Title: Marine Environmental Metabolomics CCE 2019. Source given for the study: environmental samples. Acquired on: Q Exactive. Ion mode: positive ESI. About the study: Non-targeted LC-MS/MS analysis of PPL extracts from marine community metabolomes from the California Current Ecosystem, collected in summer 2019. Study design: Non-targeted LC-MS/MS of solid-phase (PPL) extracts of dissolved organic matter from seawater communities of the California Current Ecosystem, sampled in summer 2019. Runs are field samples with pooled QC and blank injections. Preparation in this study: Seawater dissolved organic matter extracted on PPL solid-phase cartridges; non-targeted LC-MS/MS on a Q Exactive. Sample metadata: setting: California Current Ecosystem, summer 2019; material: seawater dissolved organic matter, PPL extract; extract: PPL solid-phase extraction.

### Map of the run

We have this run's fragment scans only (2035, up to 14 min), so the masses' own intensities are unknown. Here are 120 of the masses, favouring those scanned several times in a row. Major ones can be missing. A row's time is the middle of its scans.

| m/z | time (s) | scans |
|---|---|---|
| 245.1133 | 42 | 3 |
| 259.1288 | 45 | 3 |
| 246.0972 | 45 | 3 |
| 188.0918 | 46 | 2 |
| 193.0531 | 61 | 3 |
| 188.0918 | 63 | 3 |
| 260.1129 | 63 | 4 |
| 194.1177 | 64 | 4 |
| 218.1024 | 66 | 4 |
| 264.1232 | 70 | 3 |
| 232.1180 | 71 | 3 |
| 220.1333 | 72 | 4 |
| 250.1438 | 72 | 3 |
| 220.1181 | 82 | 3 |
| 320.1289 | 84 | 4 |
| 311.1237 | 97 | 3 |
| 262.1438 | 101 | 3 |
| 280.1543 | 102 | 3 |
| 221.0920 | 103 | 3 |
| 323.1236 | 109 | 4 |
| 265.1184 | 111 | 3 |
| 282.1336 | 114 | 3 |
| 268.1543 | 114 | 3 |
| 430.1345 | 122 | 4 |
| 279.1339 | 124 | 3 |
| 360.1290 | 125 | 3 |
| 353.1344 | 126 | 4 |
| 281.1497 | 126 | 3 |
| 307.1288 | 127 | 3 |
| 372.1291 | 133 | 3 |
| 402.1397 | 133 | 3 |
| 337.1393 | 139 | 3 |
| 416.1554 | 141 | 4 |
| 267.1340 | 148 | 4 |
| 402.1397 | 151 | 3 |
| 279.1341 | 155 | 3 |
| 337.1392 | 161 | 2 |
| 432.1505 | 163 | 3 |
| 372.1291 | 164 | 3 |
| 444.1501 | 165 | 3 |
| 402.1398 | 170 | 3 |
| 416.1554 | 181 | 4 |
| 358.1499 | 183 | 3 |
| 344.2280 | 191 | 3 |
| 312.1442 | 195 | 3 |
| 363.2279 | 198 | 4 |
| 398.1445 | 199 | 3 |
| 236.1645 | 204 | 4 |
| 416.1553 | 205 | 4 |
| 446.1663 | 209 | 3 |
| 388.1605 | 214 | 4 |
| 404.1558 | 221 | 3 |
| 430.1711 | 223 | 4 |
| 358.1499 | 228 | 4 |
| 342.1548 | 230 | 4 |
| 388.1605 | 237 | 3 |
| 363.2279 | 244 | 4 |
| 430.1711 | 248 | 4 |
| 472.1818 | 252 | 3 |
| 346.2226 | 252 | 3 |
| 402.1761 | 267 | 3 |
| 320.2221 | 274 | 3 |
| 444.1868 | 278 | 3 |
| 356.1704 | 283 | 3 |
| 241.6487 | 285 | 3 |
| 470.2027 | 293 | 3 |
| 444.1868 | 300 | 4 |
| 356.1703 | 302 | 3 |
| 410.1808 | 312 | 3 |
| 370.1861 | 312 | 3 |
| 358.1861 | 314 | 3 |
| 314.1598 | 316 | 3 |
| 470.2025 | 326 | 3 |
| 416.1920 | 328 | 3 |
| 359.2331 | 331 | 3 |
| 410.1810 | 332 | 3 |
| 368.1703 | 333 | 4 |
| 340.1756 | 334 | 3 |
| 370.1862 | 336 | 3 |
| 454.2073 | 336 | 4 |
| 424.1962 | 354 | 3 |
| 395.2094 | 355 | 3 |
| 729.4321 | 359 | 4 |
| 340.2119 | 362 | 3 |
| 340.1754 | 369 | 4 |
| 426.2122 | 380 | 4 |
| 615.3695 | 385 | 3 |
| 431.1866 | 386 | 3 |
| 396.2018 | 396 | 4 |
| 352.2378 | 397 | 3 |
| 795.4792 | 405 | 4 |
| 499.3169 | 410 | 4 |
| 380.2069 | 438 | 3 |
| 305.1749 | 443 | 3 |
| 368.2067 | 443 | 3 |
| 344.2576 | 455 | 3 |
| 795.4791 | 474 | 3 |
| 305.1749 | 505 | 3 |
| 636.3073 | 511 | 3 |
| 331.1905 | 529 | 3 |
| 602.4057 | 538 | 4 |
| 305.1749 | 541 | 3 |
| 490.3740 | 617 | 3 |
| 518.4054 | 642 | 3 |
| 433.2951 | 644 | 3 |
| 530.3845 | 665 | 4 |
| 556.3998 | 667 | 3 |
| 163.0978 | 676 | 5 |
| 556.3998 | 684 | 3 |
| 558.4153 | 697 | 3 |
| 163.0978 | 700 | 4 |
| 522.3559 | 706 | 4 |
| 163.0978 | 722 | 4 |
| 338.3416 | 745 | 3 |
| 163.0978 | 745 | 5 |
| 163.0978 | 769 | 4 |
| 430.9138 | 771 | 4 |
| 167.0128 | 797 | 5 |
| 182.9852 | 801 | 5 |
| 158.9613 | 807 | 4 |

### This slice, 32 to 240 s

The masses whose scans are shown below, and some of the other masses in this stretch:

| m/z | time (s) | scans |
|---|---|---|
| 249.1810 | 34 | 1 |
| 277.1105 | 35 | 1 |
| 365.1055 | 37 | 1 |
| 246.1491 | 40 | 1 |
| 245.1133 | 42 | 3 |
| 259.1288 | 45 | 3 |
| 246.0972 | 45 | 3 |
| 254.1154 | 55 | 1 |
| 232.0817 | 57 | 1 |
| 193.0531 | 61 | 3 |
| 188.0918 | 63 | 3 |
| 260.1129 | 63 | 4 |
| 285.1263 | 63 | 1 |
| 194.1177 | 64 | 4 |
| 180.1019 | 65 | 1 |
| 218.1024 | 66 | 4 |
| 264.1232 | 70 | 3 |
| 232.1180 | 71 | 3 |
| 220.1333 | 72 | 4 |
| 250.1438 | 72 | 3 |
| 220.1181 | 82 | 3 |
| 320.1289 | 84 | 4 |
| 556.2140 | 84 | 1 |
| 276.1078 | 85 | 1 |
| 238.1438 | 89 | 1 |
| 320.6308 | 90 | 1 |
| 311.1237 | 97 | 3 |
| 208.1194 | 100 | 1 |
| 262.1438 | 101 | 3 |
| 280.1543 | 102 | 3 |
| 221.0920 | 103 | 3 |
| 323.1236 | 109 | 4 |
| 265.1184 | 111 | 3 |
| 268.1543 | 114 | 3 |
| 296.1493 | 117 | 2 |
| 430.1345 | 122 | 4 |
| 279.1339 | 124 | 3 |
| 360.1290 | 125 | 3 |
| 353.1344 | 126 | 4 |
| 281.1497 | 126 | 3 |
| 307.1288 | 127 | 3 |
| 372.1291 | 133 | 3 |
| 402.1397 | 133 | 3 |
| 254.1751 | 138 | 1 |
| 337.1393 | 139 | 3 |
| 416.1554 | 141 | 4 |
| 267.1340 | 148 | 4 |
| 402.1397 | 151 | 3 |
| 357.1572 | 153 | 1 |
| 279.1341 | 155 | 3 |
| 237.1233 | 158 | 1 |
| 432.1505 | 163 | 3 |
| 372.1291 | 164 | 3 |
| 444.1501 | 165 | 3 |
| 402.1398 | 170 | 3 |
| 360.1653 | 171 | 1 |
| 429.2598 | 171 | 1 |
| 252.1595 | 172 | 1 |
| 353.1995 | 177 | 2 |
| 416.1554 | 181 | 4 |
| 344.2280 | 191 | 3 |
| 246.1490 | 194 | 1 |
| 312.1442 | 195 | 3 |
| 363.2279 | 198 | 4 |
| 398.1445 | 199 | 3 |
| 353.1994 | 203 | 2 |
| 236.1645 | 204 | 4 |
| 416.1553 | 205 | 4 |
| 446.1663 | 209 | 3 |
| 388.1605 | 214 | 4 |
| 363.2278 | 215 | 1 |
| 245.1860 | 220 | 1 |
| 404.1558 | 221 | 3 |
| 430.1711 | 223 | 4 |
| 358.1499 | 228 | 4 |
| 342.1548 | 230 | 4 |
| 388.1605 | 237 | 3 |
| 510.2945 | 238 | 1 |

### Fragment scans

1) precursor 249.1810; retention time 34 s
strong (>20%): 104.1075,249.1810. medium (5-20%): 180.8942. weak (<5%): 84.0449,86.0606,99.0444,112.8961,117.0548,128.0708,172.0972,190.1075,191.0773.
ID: Best ion formula, uncertain: C11H25N2O4+. (p = 0.61).
Annotated peaks:
- 104.1075 C5H14NO+ (C6H11NO3 lost)
- 128.0708 C6H10NO2+
- 249.1810 C11H25N2O4+ (precursor)

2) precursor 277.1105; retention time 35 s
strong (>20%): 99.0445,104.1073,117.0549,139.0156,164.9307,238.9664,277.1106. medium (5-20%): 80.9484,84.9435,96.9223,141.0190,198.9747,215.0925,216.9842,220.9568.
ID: Fragments with one fitting formula: 117.0549 C5H9O3+, 99.0445 C5H7O2+.

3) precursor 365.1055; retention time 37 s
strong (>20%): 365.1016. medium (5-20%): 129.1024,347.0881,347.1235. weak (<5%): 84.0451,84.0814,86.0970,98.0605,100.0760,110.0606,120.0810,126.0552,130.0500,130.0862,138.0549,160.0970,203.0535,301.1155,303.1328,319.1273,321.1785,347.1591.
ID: Losses from the precursor: C6H10O5 to 203.0535. Fragments with one fitting formula: 160.0970 C7H14NO3+, 130.0500 C5H8NO3+, 129.1024 C6H13N2O+, 126.0552 C6H8NO2+, 120.0810 C8H10N+, 110.0606 C6H8NO+, 100.0760 C5H10NO+, 98.0605 C5H8NO+, 86.0970 C5H12N+, 84.0814 C5H10N+, 84.0451 C4H6NO+.

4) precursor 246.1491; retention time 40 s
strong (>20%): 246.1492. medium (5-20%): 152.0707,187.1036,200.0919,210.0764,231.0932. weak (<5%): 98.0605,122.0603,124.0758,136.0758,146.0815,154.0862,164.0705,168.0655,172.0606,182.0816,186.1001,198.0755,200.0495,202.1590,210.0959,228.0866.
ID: Losses from the precursor: CO2 to 202.1590. Fragments with one fitting formula: 152.0707 C8H10NO2+, 136.0758 C8H10NO+, 124.0758 C7H10NO+, 122.0603 C7H8NO+, 98.0605 C5H8NO+.

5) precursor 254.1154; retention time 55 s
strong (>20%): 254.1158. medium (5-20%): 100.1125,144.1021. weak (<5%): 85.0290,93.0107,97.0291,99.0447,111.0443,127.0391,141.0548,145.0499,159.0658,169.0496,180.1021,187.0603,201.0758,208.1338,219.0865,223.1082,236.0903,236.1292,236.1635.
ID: Candidate ion formulas, none certain: C9H21NO5P+ 0.26. Fragments with one fitting formula: 159.0658 C7H11O4+, 145.0499 C6H9O4+, 144.1021 C7H14NO2+, 141.0548 C7H9O3+, 127.0391 C6H7O3+, 111.0443 C6H7O2+, 100.1125 C6H14N+, 99.0447 C5H7O2+, 97.0291 C5H5O2+, 85.0290 C4H5O2+.

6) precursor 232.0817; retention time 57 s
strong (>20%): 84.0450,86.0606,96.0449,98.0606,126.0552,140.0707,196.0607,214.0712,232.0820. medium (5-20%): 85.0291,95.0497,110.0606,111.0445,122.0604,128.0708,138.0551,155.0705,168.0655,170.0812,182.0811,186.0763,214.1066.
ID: Best ion formula, uncertain: C9H14NO6+. This spectrum alone may not be enough to confirm it. (p = 0.84).
Annotated peaks:
- 84.0450 C4H6NO+ (C5H8O5 lost)
- 85.0291 C4H5O2+ (C5H9NO4 lost)
- 86.0606 C4H8NO+ (C5H6O5 lost)
- 95.0497 C6H7O+ (C3H7NO5 lost)
- 96.0449 C5H6NO+ (C4H8O5 lost)
- 98.0606 C5H8NO+ (C4H6O5 lost)
- 110.0606 C6H8NO+ (C3H6O5 lost)
- 111.0445 C6H7O2+ (C3H7NO4 lost)
- 122.0604 C7H8NO+ (C2H6O5 lost)
- 126.0552 C6H8NO2+ (C3H6O4 lost)
- 128.0708 C6H10NO2+ (C3H4O4 lost)
- 138.0551 C7H8NO2+ (C2H6O4 lost)
- 140.0707 C7H10NO2+ (C2H4O4 lost)
- 155.0705 C8H11O3+ (CH3NO3 lost)
- 168.0655 C8H10NO3+ (CH2O2 + H2O lost)
- 170.0812 C8H12NO3+ (CH2O3 lost)
- 186.0763 C8H12NO4+ (CH2O2 lost)
- 196.0607 C9H10NO4+ (2 H2O lost)
- 214.0712 C9H12NO5+ (H2O lost)
- 232.0820 C9H14NO6+ (precursor)

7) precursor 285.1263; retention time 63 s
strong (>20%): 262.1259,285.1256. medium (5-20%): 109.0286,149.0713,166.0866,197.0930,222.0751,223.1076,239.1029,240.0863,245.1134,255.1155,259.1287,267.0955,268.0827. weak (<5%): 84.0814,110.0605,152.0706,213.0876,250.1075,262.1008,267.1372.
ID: Losses from the precursor: CH2O to 255.1155. Fragments with one fitting formula: 152.0706 C8H10NO2+, 110.0605 C6H8NO+, 109.0286 C6H5O2+, 84.0814 C5H10N+.

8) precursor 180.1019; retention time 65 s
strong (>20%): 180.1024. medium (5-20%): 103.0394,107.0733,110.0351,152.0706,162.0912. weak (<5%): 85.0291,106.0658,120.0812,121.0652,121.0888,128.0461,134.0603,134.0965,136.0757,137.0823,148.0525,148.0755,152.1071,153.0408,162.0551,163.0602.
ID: Likely formula C10H13NO2 ([M+H]+, ion C10H14NO2+).

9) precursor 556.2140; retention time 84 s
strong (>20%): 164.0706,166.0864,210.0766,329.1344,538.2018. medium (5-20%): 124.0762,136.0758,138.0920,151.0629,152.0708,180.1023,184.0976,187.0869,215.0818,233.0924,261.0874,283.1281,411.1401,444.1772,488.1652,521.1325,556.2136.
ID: Fragments with one fitting formula: 152.0708 C8H10NO2+, 138.0920 C8H12NO+, 136.0758 C8H10NO+, 124.0762 C7H10NO+.

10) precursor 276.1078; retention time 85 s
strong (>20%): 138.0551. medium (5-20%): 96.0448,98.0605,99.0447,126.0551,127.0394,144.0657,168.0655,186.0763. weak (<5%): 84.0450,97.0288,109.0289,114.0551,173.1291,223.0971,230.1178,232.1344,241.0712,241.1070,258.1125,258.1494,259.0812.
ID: Likely N-Acetylmuramic Acid, CC(=O)NC1C(O)OC(CO)C(O)C1OC(C)C(=O)O (C11H19NO8, [M+H-H2O]+). (p = 0.75). Class: Organooxygen compounds.
Annotated peaks:
- 84.0450 C4H6NO+ (C7H12O6 lost)
- 96.0448 C5H6NO+ (C6H12O6 lost)
- 98.0605 C5H8NO+ (C6H10O6 lost)
- 99.0447 C5H7O2+ (C6H11NO5 lost)
- 126.0551 C6H8NO2+ (C5H10O5 lost)
- 127.0394 C6H7O3+ (C5H11NO4 lost)
- 138.0551 C7H8NO2+ (C4H10O5 lost)
- 144.0657 C6H10NO3+ (C5H8O4 lost)
- 168.0655 C8H10NO3+ (C3H8O4 lost)
- 186.0763 C8H12NO4+ (C3H6O3 lost)
Possible structures (probability):
- N-Acetylmuramic Acid, CC(=O)NC1C(O)OC(CO)C(O)C1OC(C)C(=O)O as [M+H-H2O]+: 75%
- CC(O)=NC1C2OCC(O2)C(O)C1OC(C)C(=O)O as [M+H]+: 13%
- not listed: 12%

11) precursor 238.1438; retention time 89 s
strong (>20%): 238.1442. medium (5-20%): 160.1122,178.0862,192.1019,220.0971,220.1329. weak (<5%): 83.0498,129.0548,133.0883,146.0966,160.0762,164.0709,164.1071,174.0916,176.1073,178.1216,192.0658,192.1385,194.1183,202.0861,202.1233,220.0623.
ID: Likely formula C13H19NO3 ([M+H]+, ion C13H20NO3+). (p = 0.93).
Annotated peaks:
- 83.0498 C5H7O+ (C8H13NO2 lost)
- 129.0548 C6H9O3+ (C7H11N lost)
- 146.0966 C10H12N+ (C3H8O3 lost)
- 160.0762 C10H10NO+
- 160.1122 C11H14N+ (C2H6O3 lost)
- 164.0709 C9H10NO2+ (C4H10O lost)
- 164.1071 C10H14NO+ (C3H6O2 lost)
- 174.0916 C11H12NO+
- 176.1073 C11H14NO+ (C2H6O2 lost)
- 178.0862 C10H12NO2+ (C3H8O lost)
- 192.1019 C11H14NO2+ (C2H6O lost)
- 192.1385 C12H18NO+ (CH2O2 lost)
- 194.1183 C11H16NO2+ (C2H4O lost)
- 202.1233 C13H16NO+ (2 H2O lost)
- 238.1442 C13H20NO3+ (precursor)

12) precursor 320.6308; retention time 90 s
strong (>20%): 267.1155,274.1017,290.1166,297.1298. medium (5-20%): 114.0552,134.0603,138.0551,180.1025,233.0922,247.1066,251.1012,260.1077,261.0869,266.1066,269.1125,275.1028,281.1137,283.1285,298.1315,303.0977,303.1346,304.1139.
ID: Fragments with one fitting formula: 114.0552 C5H8NO2+.

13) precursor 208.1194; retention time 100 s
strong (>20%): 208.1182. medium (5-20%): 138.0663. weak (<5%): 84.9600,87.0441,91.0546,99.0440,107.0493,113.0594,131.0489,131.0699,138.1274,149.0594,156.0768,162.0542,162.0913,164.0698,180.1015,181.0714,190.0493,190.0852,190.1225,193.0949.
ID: Fragments with one fitting formula: 138.0663 C6H8N3O+, 87.0441 C4H7O2+.

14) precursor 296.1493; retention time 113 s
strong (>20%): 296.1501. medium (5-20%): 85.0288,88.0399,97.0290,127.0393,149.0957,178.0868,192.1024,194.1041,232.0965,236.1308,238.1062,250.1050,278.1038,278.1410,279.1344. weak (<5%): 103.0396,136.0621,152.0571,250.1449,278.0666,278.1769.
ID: The ion is C15H22NO5+. This scan alone may not settle the call.

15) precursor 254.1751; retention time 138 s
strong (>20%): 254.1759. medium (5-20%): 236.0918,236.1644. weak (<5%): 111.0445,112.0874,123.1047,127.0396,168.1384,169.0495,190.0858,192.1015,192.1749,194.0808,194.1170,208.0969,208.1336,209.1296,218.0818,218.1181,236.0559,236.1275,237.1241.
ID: The ion is C14H24NO3+.

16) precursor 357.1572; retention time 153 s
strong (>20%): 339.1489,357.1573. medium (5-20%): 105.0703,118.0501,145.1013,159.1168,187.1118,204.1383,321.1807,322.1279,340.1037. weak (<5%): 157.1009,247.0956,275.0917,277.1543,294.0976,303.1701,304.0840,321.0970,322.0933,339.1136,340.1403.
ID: Losses from the precursor: H2O to 339.1489, HCl to 321.1807. Fragments with one fitting formula: 118.0501 C4H8NO3+, 105.0703 C8H9+.

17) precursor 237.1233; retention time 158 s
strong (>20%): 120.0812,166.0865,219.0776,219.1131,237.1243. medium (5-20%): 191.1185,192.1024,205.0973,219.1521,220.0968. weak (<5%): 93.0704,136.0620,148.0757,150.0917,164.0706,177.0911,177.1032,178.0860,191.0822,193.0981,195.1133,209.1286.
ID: [M+H]+ of C12H16N2O3; a weak lead is Ala-phe, CC(N)C(=O)NC(Cc1ccccc1)C(=O)O or something close to it. (p = 0.54).
Annotated peaks:
- 93.0704 C7H9+ (C5H8N2O3 lost)
- 120.0812 C8H10N+ (C4H7NO3 lost)
- 148.0757 C9H10NO+ (C3H7NO2 lost)
- 150.0917 C9H12NO+ (C3H5NO2 lost)
- 164.0706 C9H10NO2+ (C3H7NO lost)
- 166.0865 C9H12NO2+ (C3H5NO lost)
- 177.0911 C11H13O2+ (CH4N2O lost)
- 177.1032 C10H13N2O+ (C2H4O2 lost)
- 178.0860 C10H12NO2+ (C2H5NO lost)
- 191.0822 C10H11N2O2+ (C2H6O lost)
- 191.1185 C11H15N2O+ (CH2O2 lost)
- 192.1024 C11H14NO2+ (CH3NO lost)
- 193.0981 C10H13N2O2+ (C2H4O lost)
- 195.1133 C10H15N2O2+ (C2H2O lost)
- 205.0973 C11H13N2O2+ (CH4O lost)
- 209.1286 C11H17N2O2+ (CO lost)
- 219.1131 C12H15N2O2+ (H2O lost)
- 220.0968 C12H14NO3+ (NH3 lost)
- 237.1243 C12H17N2O3+ (precursor)

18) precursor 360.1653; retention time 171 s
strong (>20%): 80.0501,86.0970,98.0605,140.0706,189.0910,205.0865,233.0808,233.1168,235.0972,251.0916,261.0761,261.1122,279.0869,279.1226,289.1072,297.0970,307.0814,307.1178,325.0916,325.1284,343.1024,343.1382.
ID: The ion is C16H26NO8+. (p = 0.97).
Annotated peaks:
- 189.0910 C12H13O2+
- 233.0808 C13H13O4+
- 235.0972 C13H15O4+
- 251.0916 C13H15O5+
- 261.0761 C14H13O5+
- 261.1122 C15H17O4+
- 279.0869 C14H15O6+
- 289.1072 C16H17O5+
- 297.0970 C14H17O7+
- 307.1178 C16H19O6+ (2 H2O + NH3 lost)
- 325.1284 C16H21O7+ (H2O + NH3 lost)

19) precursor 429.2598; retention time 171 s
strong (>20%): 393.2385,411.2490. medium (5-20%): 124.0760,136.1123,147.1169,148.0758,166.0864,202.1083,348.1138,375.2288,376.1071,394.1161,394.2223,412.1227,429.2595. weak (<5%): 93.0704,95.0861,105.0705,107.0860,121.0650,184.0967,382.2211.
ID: Likely formula C21H36N2O7 ([M+H]+, ion C21H37N2O7+).

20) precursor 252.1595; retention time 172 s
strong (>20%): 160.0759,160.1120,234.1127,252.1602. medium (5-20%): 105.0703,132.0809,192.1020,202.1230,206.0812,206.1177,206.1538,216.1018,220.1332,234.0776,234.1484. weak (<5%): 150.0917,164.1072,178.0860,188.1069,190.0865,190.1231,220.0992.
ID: Likely formula C14H21NO3 ([M+H]+, ion C14H22NO3+).

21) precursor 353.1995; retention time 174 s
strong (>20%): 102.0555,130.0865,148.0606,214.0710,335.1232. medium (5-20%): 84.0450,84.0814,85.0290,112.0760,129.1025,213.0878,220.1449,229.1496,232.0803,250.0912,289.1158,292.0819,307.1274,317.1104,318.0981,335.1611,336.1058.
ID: Fragments with one fitting formula: 130.0865 C6H12NO2+, 129.1025 C6H13N2O+, 112.0760 C6H10NO+, 102.0555 C4H8NO2+, 85.0290 C4H5O2+, 84.0814 C5H10N+, 84.0450 C4H6NO+.

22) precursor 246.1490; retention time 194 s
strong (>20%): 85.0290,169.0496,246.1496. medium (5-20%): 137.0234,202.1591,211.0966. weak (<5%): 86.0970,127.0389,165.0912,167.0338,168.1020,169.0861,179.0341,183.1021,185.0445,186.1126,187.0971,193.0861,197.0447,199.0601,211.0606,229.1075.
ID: Best ion formula, uncertain: C15H20NO2+.

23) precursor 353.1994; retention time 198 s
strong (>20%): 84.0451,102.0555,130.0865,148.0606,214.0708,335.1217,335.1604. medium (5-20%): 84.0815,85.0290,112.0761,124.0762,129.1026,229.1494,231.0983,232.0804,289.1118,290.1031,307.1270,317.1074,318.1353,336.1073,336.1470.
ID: Fragments with one fitting formula: 130.0865 C6H12NO2+, 129.1026 C6H13N2O+, 124.0762 C7H10NO+, 112.0761 C6H10NO+, 102.0555 C4H8NO2+, 85.0290 C4H5O2+, 84.0815 C5H10N+, 84.0451 C4H6NO+.

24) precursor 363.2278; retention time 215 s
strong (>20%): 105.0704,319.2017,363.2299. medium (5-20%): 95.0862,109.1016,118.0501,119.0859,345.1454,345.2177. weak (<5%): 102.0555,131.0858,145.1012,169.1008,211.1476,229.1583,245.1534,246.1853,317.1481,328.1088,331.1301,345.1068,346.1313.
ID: The ion is C20H31N2O4+. (p = 0.92).
Annotated peaks:
- 95.0862 C7H11+
- 102.0555 C4H8NO2+
- 105.0704 C8H9+
- 109.1016 C8H13+
- 118.0501 C4H8NO3+
- 119.0859 C9H11+
- 131.0858 C10H11+
- 246.1853 C16H24NO+ (C4H7NO3 lost)
- 345.2177 C20H29N2O3+ (H2O lost)
- 363.2299 C20H31N2O4+ (precursor)

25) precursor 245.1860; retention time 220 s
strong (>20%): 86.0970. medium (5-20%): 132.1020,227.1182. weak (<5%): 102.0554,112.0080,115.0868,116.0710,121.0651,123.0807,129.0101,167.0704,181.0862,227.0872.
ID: Likely formula C12H24N2O3 ([M+H]+, ion C12H25N2O3+). (p = 0.94). Class: Carboxylic acids and derivatives.
Annotated peaks:
- 86.0970 C5H12N+ (C7H13NO3 lost)
- 132.1020 C6H14NO2+ (C6H11NO lost)

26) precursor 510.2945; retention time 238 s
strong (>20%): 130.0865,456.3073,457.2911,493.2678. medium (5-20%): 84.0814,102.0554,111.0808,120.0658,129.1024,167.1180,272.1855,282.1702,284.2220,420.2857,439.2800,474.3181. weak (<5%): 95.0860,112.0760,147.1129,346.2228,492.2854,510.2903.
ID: Fragments with one fitting formula: 167.1180 C9H15N2O+, 130.0865 C6H12NO2+, 129.1024 C6H13N2O+, 120.0658 C4H10NO3+, 111.0808 C7H11O+, 102.0554 C4H8NO2+, 84.0814 C5H10N+.

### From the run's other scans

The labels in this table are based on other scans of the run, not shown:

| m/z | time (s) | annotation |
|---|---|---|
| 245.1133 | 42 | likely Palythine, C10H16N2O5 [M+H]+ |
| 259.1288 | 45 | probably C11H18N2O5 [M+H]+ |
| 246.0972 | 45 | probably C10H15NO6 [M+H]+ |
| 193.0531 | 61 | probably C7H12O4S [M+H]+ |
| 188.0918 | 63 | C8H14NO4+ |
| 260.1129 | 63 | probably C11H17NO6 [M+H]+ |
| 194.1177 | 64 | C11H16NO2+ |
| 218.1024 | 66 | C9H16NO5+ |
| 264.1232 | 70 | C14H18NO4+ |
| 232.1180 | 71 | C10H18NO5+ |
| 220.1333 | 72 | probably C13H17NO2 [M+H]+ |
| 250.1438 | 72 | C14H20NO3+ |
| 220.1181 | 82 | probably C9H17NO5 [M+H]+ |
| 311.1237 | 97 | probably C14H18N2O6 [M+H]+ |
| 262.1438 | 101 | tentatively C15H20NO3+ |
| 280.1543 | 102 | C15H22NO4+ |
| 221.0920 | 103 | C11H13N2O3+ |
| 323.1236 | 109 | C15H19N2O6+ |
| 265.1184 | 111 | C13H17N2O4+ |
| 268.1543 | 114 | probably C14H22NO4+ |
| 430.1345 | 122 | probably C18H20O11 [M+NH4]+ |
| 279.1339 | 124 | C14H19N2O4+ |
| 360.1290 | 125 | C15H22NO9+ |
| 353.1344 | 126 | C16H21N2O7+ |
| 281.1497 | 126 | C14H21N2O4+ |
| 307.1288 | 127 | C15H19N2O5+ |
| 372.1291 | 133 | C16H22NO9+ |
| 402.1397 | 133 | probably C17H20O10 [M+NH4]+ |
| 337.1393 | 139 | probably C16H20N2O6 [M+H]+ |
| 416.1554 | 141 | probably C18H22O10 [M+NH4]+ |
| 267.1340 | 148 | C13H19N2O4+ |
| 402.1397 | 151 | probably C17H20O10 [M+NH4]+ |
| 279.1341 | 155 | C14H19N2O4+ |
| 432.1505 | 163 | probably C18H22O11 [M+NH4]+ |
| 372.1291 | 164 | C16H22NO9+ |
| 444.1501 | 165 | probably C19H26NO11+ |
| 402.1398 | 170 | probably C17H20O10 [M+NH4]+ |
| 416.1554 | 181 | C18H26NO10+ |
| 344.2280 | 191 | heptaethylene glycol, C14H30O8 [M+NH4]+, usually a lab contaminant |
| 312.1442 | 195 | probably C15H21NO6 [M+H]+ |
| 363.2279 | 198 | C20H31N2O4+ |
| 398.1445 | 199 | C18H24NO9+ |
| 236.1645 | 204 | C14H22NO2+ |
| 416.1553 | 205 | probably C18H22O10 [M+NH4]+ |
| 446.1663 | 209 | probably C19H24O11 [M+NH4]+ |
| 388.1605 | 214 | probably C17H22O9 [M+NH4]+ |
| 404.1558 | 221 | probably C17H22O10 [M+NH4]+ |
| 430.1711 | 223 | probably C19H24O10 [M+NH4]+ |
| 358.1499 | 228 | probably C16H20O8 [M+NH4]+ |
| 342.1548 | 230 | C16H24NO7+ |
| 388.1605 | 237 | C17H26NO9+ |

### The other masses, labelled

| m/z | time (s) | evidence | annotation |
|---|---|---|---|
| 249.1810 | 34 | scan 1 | tentatively C11H25N2O4+ |
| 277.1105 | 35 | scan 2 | unknown |
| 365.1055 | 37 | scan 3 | unknown |
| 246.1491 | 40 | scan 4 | unknown |
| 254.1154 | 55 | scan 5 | unknown |
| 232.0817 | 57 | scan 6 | tentatively C9H14NO6+ |
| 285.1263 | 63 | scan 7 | unknown |
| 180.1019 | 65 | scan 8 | probably C10H13NO2 [M+H]+ |
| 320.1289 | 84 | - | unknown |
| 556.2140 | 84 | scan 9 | unknown |
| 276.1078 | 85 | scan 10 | likely N-Acetylmuramic Acid, C11H19NO8 [M+H-H2O]+ |
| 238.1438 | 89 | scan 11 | probably C13H19NO3 [M+H]+ |
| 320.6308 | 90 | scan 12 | unknown |
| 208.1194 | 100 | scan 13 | unknown |
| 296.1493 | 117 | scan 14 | probably C15H22NO5+ |
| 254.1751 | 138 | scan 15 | probably C14H24NO3+ |
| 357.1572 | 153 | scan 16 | unknown |
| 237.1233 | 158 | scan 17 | tentatively Ala-phe or an isomer, C12H16N2O3 [M+H]+ |
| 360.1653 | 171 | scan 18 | C16H26NO8+ |
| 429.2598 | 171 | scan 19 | probably C21H36N2O7 [M+H]+ |
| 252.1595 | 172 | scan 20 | probably C14H21NO3 [M+H]+ |
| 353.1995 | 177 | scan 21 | unknown |
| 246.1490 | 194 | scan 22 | tentatively C15H20NO2+ |
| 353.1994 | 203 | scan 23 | unknown |
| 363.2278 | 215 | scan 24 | C20H31N2O4+ |
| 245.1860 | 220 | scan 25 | probably C12H24N2O3 [M+H]+ |
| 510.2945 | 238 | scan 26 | unknown |